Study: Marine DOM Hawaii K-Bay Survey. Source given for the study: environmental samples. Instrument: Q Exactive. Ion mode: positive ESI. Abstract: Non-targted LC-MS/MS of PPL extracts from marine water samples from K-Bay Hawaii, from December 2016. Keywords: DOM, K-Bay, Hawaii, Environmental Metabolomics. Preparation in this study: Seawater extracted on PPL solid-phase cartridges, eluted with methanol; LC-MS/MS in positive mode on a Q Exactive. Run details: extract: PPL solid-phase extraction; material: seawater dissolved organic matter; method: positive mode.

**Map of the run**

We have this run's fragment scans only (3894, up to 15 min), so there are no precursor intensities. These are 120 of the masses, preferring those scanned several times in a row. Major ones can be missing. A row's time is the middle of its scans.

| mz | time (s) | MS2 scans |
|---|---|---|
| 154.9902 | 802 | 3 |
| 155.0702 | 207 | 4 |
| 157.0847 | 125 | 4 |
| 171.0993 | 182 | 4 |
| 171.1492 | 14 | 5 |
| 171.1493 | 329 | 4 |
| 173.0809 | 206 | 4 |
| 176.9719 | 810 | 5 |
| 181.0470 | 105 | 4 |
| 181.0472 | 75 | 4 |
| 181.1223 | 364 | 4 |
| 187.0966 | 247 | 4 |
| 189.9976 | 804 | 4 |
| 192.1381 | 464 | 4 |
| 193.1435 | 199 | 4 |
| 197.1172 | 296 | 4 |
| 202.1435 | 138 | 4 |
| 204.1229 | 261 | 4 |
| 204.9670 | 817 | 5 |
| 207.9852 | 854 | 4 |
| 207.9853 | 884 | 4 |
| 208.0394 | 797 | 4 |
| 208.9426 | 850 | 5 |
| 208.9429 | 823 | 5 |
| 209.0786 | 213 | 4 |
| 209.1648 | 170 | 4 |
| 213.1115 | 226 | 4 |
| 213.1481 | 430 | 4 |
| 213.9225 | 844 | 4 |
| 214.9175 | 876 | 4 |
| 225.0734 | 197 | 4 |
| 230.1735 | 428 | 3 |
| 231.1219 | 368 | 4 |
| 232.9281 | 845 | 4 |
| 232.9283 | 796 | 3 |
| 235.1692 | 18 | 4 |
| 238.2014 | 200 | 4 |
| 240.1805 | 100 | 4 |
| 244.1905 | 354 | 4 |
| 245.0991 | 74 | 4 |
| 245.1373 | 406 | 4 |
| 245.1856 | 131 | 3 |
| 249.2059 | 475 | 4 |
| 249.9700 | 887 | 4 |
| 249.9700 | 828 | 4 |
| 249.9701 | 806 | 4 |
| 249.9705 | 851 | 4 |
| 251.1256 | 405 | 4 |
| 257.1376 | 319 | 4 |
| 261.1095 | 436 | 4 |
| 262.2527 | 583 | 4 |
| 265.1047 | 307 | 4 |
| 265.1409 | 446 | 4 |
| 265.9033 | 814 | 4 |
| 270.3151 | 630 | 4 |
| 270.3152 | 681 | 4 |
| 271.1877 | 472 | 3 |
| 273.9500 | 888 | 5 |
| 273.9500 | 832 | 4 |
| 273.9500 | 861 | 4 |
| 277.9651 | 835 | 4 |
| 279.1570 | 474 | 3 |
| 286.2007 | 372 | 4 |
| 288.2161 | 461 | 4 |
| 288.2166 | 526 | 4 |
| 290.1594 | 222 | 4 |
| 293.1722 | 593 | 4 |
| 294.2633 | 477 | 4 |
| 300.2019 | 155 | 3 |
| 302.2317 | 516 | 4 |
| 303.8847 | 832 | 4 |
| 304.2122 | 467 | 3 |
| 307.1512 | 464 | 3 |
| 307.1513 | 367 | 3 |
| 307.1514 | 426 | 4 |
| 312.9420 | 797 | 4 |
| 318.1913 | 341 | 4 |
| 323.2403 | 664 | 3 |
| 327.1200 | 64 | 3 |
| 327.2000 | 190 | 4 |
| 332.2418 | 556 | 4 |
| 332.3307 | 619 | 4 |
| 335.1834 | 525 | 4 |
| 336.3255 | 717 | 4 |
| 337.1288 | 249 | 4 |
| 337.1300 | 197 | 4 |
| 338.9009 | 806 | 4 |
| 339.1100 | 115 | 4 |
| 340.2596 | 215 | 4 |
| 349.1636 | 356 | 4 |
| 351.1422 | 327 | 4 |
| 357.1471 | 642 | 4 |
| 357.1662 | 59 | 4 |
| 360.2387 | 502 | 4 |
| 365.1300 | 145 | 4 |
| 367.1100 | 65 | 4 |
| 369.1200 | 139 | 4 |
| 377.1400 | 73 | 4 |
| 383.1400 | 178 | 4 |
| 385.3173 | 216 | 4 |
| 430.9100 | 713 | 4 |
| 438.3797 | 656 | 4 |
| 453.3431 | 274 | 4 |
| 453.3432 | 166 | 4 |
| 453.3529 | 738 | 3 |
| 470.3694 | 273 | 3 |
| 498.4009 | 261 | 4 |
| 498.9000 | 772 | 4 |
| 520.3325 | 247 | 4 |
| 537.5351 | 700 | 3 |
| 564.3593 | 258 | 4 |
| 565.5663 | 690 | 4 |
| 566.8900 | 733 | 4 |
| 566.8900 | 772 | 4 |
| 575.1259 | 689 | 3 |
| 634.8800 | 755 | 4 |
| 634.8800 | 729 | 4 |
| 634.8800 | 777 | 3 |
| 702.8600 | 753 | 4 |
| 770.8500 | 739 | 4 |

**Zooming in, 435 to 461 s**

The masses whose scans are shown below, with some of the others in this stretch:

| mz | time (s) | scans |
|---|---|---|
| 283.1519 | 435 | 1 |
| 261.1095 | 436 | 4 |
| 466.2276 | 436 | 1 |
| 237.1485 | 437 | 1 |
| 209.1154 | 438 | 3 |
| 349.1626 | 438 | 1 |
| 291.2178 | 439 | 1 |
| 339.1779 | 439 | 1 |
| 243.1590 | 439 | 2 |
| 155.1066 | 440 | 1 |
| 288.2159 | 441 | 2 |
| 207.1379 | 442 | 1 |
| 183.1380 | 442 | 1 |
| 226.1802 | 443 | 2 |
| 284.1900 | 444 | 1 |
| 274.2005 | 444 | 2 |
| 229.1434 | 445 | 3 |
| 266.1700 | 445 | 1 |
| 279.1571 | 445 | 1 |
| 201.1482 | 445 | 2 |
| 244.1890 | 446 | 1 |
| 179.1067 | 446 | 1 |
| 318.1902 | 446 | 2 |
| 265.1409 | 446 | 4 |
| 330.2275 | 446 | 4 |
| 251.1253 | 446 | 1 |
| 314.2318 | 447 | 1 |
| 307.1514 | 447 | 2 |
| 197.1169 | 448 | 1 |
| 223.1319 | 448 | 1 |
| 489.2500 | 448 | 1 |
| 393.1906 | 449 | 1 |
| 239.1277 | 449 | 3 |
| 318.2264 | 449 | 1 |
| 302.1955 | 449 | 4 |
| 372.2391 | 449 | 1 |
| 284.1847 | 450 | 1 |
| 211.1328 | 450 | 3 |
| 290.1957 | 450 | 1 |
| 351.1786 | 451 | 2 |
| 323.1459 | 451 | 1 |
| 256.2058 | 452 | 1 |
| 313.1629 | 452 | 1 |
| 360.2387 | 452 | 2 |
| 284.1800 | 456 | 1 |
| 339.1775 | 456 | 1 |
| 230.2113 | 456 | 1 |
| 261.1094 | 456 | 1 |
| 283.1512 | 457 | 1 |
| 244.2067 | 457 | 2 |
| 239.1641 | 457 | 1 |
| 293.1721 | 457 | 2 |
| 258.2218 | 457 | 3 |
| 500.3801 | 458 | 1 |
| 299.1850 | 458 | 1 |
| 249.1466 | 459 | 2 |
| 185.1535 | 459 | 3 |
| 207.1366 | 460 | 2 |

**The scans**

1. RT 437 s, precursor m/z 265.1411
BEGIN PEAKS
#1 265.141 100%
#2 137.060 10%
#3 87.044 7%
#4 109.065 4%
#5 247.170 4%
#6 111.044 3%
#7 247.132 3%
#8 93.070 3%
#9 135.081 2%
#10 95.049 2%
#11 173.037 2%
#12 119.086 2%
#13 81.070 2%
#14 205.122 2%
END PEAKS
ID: Best ion formula, uncertain: C13H22NaO4+. May be an in-source fragment.
Fragment ions: m/z 265.141 precursor | m/z 247.132 C13H20NaO3+ | m/z 205.122 C13H17O2+ | m/z 137.060 C8H9O2+ | m/z 135.081 C9H11O+ | m/z 119.086 C9H11+ | m/z 111.044 C6H7O2+ | m/z 109.065 C7H9O+ | m/z 95.049 C6H7O+ | m/z 93.070 C7H9+ | m/z 87.044 C4H7O2+ | m/z 81.070 C6H9+

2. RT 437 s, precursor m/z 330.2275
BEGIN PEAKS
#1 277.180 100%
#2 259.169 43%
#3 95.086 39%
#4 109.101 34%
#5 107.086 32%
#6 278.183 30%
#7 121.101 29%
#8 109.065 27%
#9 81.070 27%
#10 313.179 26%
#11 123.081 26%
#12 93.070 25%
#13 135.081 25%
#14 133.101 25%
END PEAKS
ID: Likely formula C17H28O5 ([M+NH4]+, ion C17H32NO5+).
Fragment ions: m/z 277.180 C17H25O3+ | m/z 259.169 C17H23O2+ | m/z 135.081 C9H11O+ | m/z 133.101 C10H13+ | m/z 123.081 C8H11O+ | m/z 121.101 C9H13+ | m/z 109.101 C8H13+ | m/z 109.065 C7H9O+ | m/z 107.086 C8H11+ | m/z 95.086 C7H11+ | m/z 93.070 C7H9+ | m/z 81.070 C6H9+

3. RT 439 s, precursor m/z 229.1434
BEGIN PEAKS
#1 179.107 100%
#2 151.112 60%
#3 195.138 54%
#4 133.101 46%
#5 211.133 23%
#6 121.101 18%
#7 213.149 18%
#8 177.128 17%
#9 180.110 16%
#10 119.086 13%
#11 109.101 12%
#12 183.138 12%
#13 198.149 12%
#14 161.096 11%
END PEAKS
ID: The ion is C12H21O4+.
Fragment ions: m/z 211.133 C12H19O3+ | m/z 183.138 C11H19O2+ | m/z 179.107 C11H15O2+ | m/z 161.096 C11H13O+ | m/z 151.112 C10H15O+ | m/z 133.101 C10H13+ | m/z 121.101 C9H13+ | m/z 119.086 C9H11+ | m/z 109.101 C8H13+

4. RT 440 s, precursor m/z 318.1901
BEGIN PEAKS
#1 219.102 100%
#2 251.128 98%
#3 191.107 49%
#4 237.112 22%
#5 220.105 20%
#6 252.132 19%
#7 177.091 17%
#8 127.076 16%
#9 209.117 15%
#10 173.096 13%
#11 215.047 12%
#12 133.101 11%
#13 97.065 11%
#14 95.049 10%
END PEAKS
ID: Likely formula C15H24O6 ([M+NH4]+, ion C15H28NO6+).
Fragment ions: m/z 251.128 C14H19O4+ | m/z 237.112 C13H17O4+ | m/z 219.102 C13H15O3+ | m/z 209.117 C12H17O3+ | m/z 191.107 C12H15O2+ | m/z 173.096 C12H13O+ | m/z 133.101 C10H13+ | m/z 127.076 C7H11O2+ | m/z 97.065 C6H9O+ | m/z 95.049 C6H7O+

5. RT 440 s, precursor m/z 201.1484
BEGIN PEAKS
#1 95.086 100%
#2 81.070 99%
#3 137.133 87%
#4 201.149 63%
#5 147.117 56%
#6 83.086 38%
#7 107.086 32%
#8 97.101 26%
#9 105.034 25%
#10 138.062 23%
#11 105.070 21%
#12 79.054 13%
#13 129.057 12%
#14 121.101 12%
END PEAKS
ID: Level 3: related to the [M+H-H2O]+ ion of Brassylic acid, O=C(O)CCCCCCCCCCCC(=O)O, with -C2H2 (-26.0157 Da). That gives C11H21O3+. The scaffold is a hypothesis.
Fragment ions: m/z 201.149 precursor | m/z 147.117 C11H15+ | m/z 137.133 C10H17+ | m/z 121.101 C9H13+ | m/z 107.086 C8H11+ | m/z 105.070 C8H9+ | m/z 97.101 C7H13+ | m/z 95.086 C7H11+ | m/z 83.086 C6H11+ | m/z 81.070 C6H9+ | m/z 79.054 C6H7+

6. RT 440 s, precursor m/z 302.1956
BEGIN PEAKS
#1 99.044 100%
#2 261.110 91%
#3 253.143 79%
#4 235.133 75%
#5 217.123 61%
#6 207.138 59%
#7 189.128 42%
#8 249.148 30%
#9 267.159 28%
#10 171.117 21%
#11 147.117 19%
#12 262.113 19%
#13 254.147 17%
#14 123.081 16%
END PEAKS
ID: Likely formula C15H24O5 ([M+NH4]+, ion C15H28NO5+).
Fragment ions: m/z 267.159 C15H23O4+ | m/z 253.143 C14H21O4+ | m/z 249.148 C15H21O3+ | m/z 235.133 C14H19O3+ | m/z 217.123 C14H17O2+ | m/z 207.138 C13H19O2+ | m/z 189.128 C13H17O+ | m/z 171.117 C13H15+ | m/z 147.117 C11H15+ | m/z 123.081 C8H11O+ | m/z 99.044 C5H7O2+

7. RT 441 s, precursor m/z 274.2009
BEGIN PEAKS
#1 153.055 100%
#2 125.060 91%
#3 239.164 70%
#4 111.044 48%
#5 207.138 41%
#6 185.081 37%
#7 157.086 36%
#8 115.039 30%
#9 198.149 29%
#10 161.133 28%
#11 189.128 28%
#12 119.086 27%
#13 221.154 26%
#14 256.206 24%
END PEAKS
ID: Best ion formula, uncertain: C14H28NO4+. Another ion of the same compound would help confirm this.
Fragment ions: m/z 239.164 C14H23O3+ | m/z 221.154 C14H21O2+ | m/z 207.138 C13H19O2+ | m/z 198.149 C11H20NO2+ | m/z 189.128 C13H17O+ | m/z 161.133 C12H17+ | m/z 157.086 C8H13O3+ | m/z 125.060 C7H9O2+ | m/z 119.086 C9H11+ | m/z 115.039 C5H7O3+ | m/z 111.044 C6H7O2+

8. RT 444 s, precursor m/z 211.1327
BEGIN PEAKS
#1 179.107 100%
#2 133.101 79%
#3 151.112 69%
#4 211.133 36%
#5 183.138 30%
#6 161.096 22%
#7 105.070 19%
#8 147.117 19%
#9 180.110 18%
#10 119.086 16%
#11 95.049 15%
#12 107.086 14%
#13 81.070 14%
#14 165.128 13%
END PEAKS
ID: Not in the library, but it fragments like Methyl jasmonate (CCC=CCC1C(=O)CCC1CC(=O)OC) offset by -14.0157 = -CH2. Formula C12H18O3, [M+H]+. Probably one CH2 fewer (demethylated form or lower homolog); the site is not known. Treat the relationship as a lead only.
Fragment ions: m/z 211.133 precursor | m/z 179.107 C11H15O2+ | m/z 165.128 C11H17O+ | m/z 161.096 C11H13O+ | m/z 151.112 C10H15O+ | m/z 147.117 C11H15+ | m/z 133.101 C10H13+ | m/z 119.086 C9H11+ | m/z 107.086 C8H11+ | m/z 105.070 C8H9+ | m/z 95.049 C6H7O+ | m/z 81.070 C6H9+

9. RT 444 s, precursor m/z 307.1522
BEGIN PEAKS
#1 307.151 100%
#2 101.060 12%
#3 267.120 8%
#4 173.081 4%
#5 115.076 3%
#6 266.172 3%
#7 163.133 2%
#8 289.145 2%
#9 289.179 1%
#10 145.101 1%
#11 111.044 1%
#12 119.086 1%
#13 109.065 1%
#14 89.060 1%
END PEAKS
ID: Best ion formula, uncertain: C15H24NaO5+.
Fragment ions: m/z 307.151 precursor | m/z 267.120 C12H20NaO5+ | m/z 173.081 C8H13O4+ | m/z 163.133 C8H19O3+ | m/z 145.101 C11H13+ | m/z 119.086 C9H11+ | m/z 115.076 C6H11O2+ | m/z 111.044 C6H7O2+ | m/z 109.065 C7H9O+ | m/z 101.060 C5H9O2+ | m/z 89.060 C4H9O2+

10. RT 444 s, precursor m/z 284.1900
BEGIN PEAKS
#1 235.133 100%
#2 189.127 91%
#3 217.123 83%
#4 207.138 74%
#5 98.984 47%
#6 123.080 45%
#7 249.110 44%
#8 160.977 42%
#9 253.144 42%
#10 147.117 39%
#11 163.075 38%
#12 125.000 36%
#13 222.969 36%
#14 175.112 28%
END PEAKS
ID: By mass alone: 147.117 C11H15+.

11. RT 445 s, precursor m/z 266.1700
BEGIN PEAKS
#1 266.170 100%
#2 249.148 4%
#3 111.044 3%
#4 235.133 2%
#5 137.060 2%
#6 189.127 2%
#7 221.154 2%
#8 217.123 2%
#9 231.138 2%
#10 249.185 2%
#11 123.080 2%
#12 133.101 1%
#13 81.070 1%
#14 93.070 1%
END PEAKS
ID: By mass alone: 133.101 C10H13+, 93.070 C7H9+, 81.070 C6H9+.

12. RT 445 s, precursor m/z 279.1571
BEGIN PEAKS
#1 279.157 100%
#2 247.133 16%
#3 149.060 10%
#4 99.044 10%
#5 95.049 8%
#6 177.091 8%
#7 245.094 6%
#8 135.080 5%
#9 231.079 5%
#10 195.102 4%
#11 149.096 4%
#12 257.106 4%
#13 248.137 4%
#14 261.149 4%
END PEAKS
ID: Best ion formula, uncertain: C14H24NaO4+. A better scan would help confirm this.
Fragment ions: m/z 279.157 precursor | m/z 195.102 C11H15O3+ | m/z 177.091 C11H13O2+ | m/z 149.096 C10H13O+ | m/z 149.060 C9H9O2+ | m/z 135.080 C9H11O+ | m/z 99.044 C5H7O2+ | m/z 95.049 C6H7O+

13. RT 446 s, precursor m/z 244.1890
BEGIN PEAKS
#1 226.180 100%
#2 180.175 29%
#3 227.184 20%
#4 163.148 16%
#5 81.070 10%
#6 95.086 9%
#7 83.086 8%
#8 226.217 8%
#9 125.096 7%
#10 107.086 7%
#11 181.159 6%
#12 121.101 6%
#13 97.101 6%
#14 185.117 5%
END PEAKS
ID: Likely formula C13H25NO3 ([M+H]+, ion C13H26NO3+). Class: Fatty Acyls.
Fragment ions: m/z 226.180 C13H24NO2+ | m/z 185.117 C10H17O3+ | m/z 181.159 C12H21O+ | m/z 180.175 C12H22N+ | m/z 163.148 C12H19+ | m/z 125.096 C8H13O+ | m/z 121.101 C9H13+ | m/z 107.086 C8H11+ | m/z 97.101 C7H13+ | m/z 95.086 C7H11+ | m/z 83.086 C6H11+ | m/z 81.070 C6H9+
Structure candidates for C13H25NO3 [M+H]+, most likely first: 13-amino-13-oxotridecanoic acid, NC(=O)CCCCCCCCCCCC(=O)O (in silico): 21% | other: 79%

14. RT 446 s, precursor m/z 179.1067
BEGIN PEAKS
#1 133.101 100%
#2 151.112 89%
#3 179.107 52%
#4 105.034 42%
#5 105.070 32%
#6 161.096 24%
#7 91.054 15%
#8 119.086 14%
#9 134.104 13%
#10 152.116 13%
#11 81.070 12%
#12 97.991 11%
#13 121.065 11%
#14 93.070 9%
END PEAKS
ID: The ion is C11H15O2+.
Fragment ions: m/z 179.107 precursor | m/z 161.096 C11H13O+ | m/z 151.112 C10H15O+ | m/z 133.101 C10H13+ | m/z 121.065 C8H9O+ | m/z 119.086 C9H11+ | m/z 105.070 C8H9+ | m/z 105.034 C7H5O+ | m/z 93.070 C7H9+ | m/z 91.054 C7H7+ | m/z 81.070 C6H9+

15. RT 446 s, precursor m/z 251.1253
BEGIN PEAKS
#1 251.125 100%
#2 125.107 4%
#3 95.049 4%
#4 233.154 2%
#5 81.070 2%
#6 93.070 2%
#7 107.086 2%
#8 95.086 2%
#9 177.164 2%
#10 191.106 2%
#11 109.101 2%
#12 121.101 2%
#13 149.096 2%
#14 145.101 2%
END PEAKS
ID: Likely formula C12H20O4 ([M+Na]+, ion C12H20NaO4+). Another ion of the same compound would help confirm this.
Fragment ions: m/z 251.125 precursor | m/z 191.106 C12H15O2+ | m/z 149.096 C10H13O+ | m/z 145.101 C11H13+ | m/z 121.101 C9H13+ | m/z 109.101 C8H13+ | m/z 107.086 C8H11+ | m/z 95.086 C7H11+ | m/z 95.049 C6H7O+ | m/z 93.070 C7H9+ | m/z 81.070 C6H9+

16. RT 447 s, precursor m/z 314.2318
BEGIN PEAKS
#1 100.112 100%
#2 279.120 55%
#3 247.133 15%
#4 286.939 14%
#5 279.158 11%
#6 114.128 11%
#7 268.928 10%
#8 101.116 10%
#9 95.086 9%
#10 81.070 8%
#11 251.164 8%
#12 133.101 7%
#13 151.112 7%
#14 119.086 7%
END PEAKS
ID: By mass alone: 151.112 C10H15O+, 114.128 C7H16N+, 100.112 C6H14N+, 95.086 C7H11+, 81.070 C6H9+.

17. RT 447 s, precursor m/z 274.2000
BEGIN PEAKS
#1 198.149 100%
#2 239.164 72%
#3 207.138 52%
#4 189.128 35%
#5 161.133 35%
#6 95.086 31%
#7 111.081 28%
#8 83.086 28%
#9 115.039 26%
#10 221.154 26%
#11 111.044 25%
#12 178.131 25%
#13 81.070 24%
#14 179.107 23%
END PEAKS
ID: By mass alone: 115.039 C5H7O3+, 95.086 C7H11+, 83.086 C6H11+, 81.070 C6H9+. Formula candidates: C14H28NO4+ 0.22.

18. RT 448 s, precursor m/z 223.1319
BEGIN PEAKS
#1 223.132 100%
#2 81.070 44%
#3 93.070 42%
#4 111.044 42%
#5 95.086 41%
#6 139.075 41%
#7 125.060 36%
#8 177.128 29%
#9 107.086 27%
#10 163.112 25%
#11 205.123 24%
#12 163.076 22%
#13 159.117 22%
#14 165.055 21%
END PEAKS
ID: The ion is C13H19O3+.
Fragment ions: m/z 223.132 precursor | m/z 205.123 C13H17O2+ | m/z 177.128 C12H17O+ | m/z 165.055 C9H9O3+ | m/z 163.112 C11H15O+ | m/z 163.076 C10H11O2+ | m/z 159.117 C12H15+ | m/z 139.075 C8H11O2+ | m/z 125.060 C7H9O2+ | m/z 111.044 C6H7O2+ | m/z 107.086 C8H11+ | m/z 95.086 C7H11+ | m/z 93.070 C7H9+ | m/z 81.070 C6H9+

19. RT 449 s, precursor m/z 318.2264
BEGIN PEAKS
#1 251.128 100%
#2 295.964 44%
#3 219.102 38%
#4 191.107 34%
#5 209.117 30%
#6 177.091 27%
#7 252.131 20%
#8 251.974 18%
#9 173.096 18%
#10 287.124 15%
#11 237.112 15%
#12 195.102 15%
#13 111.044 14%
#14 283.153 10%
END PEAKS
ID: Unassigned.

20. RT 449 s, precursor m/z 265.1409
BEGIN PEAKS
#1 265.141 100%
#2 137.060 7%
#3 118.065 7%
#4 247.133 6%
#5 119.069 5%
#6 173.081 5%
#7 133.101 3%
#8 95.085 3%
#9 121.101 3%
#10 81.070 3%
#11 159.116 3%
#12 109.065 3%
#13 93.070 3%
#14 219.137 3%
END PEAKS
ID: By mass alone: 121.101 C9H13+, 118.065 C8H8N+, 95.085 C7H11+, 93.070 C7H9+, 81.070 C6H9+.

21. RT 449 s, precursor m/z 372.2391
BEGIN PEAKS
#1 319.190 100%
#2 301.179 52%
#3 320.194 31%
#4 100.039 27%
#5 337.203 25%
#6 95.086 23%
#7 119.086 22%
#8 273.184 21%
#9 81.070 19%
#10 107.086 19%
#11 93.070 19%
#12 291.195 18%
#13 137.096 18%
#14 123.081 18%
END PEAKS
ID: Best ion formula, uncertain: C19H34NO6+.
Fragment ions: m/z 337.203 C19H29O5+ | m/z 319.190 C19H27O4+ | m/z 301.179 C19H25O3+ | m/z 291.195 C18H27O3+ | m/z 273.184 C18H25O2+ | m/z 137.096 C9H13O+ | m/z 123.081 C8H11O+ | m/z 119.086 C9H11+ | m/z 107.086 C8H11+ | m/z 100.039 C4H6NO2+ | m/z 95.086 C7H11+ | m/z 93.070 C7H9+ | m/z 81.070 C6H9+

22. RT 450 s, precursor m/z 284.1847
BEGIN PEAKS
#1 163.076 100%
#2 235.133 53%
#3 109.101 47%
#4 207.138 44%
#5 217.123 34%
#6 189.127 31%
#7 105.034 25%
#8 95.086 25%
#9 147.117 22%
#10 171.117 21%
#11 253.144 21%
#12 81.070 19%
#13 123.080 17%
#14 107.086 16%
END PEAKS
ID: Best ion formula, uncertain: C15H26NO4+.
Fragment ions: m/z 253.144 C14H21O4+ | m/z 235.133 C14H19O3+ | m/z 217.123 C14H17O2+ | m/z 207.138 C13H19O2+ | m/z 189.127 C13H17O+ | m/z 171.117 C13H15+ | m/z 147.117 C11H15+ | m/z 123.080 C8H11O+ | m/z 109.101 C8H13+ | m/z 107.086 C8H11+ | m/z 105.034 C7H5O+ | m/z 95.086 C7H11+ | m/z 81.070 C6H9+

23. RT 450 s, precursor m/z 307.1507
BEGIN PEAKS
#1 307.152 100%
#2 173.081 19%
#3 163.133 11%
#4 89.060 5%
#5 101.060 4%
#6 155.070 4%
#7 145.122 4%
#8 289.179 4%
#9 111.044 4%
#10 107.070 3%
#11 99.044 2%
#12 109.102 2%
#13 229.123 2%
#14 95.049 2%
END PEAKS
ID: Best ion formula, uncertain: C15H24NaO5+. A better scan would help confirm this.
Fragment ions: m/z 307.152 precursor | m/z 229.123 C15H17O2+ | m/z 173.081 C8H13O4+ | m/z 163.133 C8H19O3+ | m/z 155.070 C8H11O3+ | m/z 145.122 C8H17O2+ | m/z 111.044 C6H7O2+ | m/z 109.102 C8H13+ | m/z 107.070 C4H11O3+ | m/z 101.060 C5H9O2+ | m/z 99.044 C5H7O2+ | m/z 95.049 C6H7O+ | m/z 89.060 C4H9O2+

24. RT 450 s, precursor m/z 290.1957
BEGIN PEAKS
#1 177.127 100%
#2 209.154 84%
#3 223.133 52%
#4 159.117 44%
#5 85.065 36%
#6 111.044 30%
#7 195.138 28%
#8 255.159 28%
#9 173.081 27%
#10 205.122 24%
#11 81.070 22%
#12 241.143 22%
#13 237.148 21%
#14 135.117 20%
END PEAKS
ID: Likely formula C14H24O5 ([M+NH4]+, ion C14H28NO5+).
Fragment ions: m/z 255.159 C14H23O4+ | m/z 241.143 C13H21O4+ | m/z 237.148 C14H21O3+ | m/z 223.133 C13H19O3+ | m/z 209.154 C13H21O2+ | m/z 205.122 C13H17O2+ | m/z 195.138 C12H19O2+ | m/z 177.127 C12H17O+ | m/z 173.081 C8H13O4+ | m/z 159.117 C12H15+ | m/z 135.117 C10H15+ | m/z 111.044 C6H7O2+ | m/z 85.065 C5H9O+ | m/z 81.070 C6H9+

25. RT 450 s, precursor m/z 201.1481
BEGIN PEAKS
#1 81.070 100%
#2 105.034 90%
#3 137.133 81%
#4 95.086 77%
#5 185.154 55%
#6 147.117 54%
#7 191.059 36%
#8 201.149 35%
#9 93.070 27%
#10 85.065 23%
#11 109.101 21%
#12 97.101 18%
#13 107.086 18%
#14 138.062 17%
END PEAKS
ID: Likely formula C11H20O3 ([M+H]+, ion C11H21O3+).
Fragment ions: m/z 201.149 precursor | m/z 147.117 C11H15+ | m/z 137.133 C10H17+ | m/z 109.101 C8H13+ | m/z 107.086 C8H11+ | m/z 97.101 C7H13+ | m/z 95.086 C7H11+ | m/z 93.070 C7H9+ | m/z 85.065 C5H9O+ | m/z 81.070 C6H9+

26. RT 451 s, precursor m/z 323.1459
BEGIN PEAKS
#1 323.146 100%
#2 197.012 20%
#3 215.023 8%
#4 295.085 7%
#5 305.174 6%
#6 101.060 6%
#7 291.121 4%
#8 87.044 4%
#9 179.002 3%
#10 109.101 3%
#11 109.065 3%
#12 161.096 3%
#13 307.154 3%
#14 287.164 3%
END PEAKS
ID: Mass differences fit CH4O to 291.121. By mass alone: 109.101 C8H13+, 87.044 C4H7O2+.

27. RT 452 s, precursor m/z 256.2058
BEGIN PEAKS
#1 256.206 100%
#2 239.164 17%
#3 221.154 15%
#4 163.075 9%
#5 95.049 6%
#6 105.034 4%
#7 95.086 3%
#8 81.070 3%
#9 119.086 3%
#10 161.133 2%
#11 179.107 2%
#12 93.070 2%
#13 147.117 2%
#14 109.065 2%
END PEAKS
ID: By mass alone: 161.133 C12H17+, 147.117 C11H15+, 119.086 C9H11+, 95.086 C7H11+, 93.070 C7H9+, 81.070 C6H9+.

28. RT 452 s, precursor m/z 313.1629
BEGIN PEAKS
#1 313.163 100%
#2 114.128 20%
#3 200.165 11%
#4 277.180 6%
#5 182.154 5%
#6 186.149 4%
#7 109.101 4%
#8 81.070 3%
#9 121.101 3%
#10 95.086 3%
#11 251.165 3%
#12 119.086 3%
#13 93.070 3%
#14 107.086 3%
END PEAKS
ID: By mass alone: 121.101 C9H13+, 119.086 C9H11+, 114.128 C7H16N+, 109.101 C8H13+, 107.086 C8H11+, 95.086 C7H11+, 93.070 C7H9+, 81.070 C6H9+.

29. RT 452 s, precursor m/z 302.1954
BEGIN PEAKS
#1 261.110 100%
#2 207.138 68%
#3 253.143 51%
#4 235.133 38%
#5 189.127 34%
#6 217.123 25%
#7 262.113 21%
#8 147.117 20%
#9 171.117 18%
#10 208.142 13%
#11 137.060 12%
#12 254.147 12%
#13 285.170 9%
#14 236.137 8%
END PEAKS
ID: Likely formula C15H24O5 ([M+NH4]+, ion C15H28NO5+).
Fragment ions: m/z 285.170 C15H25O5+ | m/z 253.143 C14H21O4+ | m/z 235.133 C14H19O3+ | m/z 217.123 C14H17O2+ | m/z 207.138 C13H19O2+ | m/z 189.127 C13H17O+ | m/z 171.117 C13H15+ | m/z 147.117 C11H15+ | m/z 137.060 C8H9O2+

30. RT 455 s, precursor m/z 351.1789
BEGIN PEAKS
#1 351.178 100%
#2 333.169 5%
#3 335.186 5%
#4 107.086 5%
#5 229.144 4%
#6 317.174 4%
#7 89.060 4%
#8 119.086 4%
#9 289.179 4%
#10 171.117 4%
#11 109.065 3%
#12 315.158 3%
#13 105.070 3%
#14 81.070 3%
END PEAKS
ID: Best ion formula, uncertain: C19H27O6+.
Fragment ions: m/z 351.178 precursor | m/z 333.169 C19H25O5+ | m/z 315.158 C19H23O4+ | m/z 289.179 C18H25O3+ | m/z 229.144 C12H21O4+ | m/z 171.117 C13H15+ | m/z 119.086 C9H11+ | m/z 109.065 C7H9O+ | m/z 107.086 C8H11+ | m/z 105.070 C8H9+ | m/z 89.060 C4H9O2+ | m/z 81.070 C6H9+

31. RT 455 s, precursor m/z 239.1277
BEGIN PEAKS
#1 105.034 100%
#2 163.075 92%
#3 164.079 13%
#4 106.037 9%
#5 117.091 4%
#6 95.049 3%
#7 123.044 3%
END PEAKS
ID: Likely formula C13H18O4 ([M+H]+, ion C13H19O4+). Class: Benzene and substituted derivatives.
Fragment ions: m/z 163.075 C10H11O2+ | m/z 105.034 C7H5O+

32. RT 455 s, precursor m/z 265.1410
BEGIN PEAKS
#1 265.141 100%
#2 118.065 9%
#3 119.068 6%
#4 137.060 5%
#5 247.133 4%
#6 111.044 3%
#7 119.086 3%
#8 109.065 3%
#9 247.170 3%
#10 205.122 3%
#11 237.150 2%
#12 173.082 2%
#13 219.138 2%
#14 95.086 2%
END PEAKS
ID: By mass alone: 118.065 C8H8N+, 111.044 C6H7O2+, 95.086 C7H11+.

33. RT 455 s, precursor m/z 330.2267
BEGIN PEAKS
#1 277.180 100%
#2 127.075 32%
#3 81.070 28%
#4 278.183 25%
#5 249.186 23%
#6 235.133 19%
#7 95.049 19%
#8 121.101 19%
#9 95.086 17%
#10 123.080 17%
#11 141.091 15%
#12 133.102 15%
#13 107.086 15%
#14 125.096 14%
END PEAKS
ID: Best ion formula, uncertain: C17H32NO5+.
Fragment ions: m/z 277.180 C17H25O3+ | m/z 249.186 C16H25O2+ | m/z 235.133 C14H19O3+ | m/z 141.091 C8H13O2+ | m/z 133.102 C10H13+ | m/z 127.075 C7H11O2+ | m/z 125.096 C8H13O+ | m/z 123.080 C8H11O+ | m/z 121.101 C9H13+ | m/z 107.086 C8H11+ | m/z 95.086 C7H11+ | m/z 95.049 C6H7O+ | m/z 81.070 C6H9+

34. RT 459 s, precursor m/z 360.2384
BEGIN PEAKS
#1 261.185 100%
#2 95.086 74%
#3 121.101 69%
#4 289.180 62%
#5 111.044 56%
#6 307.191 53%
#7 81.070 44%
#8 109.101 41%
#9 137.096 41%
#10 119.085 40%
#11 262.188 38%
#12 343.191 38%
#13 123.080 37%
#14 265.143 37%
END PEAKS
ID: By mass alone: 121.101 C9H13+, 119.085 C9H11+, 109.101 C8H13+, 95.086 C7H11+, 81.070 C6H9+. Formula candidates: C18H34NO6+ 0.49.

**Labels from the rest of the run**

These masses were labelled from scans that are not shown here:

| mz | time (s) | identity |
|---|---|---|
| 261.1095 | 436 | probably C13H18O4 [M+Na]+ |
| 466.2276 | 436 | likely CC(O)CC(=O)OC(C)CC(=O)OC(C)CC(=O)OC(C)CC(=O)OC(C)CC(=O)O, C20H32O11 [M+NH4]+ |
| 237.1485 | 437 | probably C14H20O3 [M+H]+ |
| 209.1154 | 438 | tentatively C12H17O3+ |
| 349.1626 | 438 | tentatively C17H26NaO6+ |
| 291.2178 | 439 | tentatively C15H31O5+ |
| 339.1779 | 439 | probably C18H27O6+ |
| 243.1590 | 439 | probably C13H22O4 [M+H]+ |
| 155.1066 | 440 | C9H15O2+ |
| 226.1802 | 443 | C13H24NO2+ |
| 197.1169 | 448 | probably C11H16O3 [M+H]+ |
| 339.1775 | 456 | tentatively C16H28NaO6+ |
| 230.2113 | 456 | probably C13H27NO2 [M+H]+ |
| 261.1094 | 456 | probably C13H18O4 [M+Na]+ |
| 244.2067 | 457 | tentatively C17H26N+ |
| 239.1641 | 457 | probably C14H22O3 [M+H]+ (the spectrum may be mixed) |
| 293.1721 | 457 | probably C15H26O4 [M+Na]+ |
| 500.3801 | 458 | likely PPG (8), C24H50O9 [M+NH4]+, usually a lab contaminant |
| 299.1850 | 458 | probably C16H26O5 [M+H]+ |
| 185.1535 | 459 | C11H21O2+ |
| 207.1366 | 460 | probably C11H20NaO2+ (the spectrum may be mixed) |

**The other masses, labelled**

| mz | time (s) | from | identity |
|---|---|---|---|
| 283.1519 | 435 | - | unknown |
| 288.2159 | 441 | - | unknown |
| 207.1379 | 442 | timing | probably [M+H-2H2O]+ of the molecule that gives 243.1590 (C13H22O4) |
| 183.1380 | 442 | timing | probably [M+H-H2O]+ of the molecule that gives 201.1482 (C11H20O3) |
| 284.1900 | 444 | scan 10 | unknown |
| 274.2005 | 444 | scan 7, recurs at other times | tentatively C14H28NO4+ (perhaps background, or a peak's tail) |
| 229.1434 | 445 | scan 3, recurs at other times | C12H21O4+ (perhaps background, or a peak's tail) |
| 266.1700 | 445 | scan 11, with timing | probably [M+Na]+ of the molecule that gives 244.1890 (C13H25NO3) |
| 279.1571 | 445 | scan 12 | tentatively C14H24NaO4+ |
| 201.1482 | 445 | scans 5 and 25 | probably C11H20O3 [M+H]+ |
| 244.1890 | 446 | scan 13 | probably C13H25NO3 [M+H]+ |
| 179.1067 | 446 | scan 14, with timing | probably [M+H-H2O]+ of the molecule that gives 197.1169 (C11H16O3) |
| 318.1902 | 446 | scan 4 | probably C15H24O6 [M+NH4]+ |
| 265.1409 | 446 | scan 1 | tentatively C13H22NaO4+ |
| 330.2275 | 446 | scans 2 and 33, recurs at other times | probably C17H28O5 [M+NH4]+ (perhaps background, or a peak's tail) |
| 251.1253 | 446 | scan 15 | probably C12H20O4 [M+Na]+ |
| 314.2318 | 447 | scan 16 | unknown |
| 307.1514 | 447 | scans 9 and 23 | tentatively C15H24NaO5+ |
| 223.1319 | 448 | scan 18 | C13H19O3+ |
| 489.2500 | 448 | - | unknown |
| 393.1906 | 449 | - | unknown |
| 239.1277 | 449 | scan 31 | probably C13H18O4 [M+H]+ |
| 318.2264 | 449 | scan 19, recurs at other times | unknown (perhaps background, or a peak's tail) |
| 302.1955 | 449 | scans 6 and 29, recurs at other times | probably C15H24O5 [M+NH4]+ (perhaps background, or a peak's tail) |
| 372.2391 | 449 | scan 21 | tentatively C19H34NO6+ |
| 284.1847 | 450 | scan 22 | tentatively C15H26NO4+ |
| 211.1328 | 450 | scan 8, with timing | probably [M+H-H2O]+ of the molecule that gives 251.1253 (C12H20O4) |
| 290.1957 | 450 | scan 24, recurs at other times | probably C14H24O5 [M+NH4]+ (perhaps background, or a peak's tail) |
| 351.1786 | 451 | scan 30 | tentatively C19H27O6+ |
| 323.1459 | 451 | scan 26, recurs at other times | unknown (perhaps background, or a peak's tail) |
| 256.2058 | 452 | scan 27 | unknown |
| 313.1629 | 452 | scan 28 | unknown |
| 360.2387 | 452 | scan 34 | unknown |
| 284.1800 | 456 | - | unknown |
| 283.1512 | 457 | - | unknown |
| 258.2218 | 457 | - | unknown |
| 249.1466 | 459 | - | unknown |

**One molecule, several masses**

- At 439 s, 2 masses probably come from one molecule, C13H22O4: 243.1590 [M+H]+ and 207.1379 [M+H-2H2O]+.
- At 445 s, 2 masses probably come from one molecule, C11H20O3: 201.1482 [M+H]+ and 183.1380 [M+H-H2O]+.
- At 446 s, 2 masses probably come from one molecule, C13H25NO3: 244.1890 [M+H]+ and 266.1700 [M+Na]+.
- At 446 s, 2 masses probably come from one molecule, C12H20O4: 251.1253 [M+Na]+ and 211.1328 [M+H-H2O]+.
- At 448 s, 2 masses probably come from one molecule, C11H16O3: 197.1169 [M+H]+ and 179.1067 [M+H-H2O]+.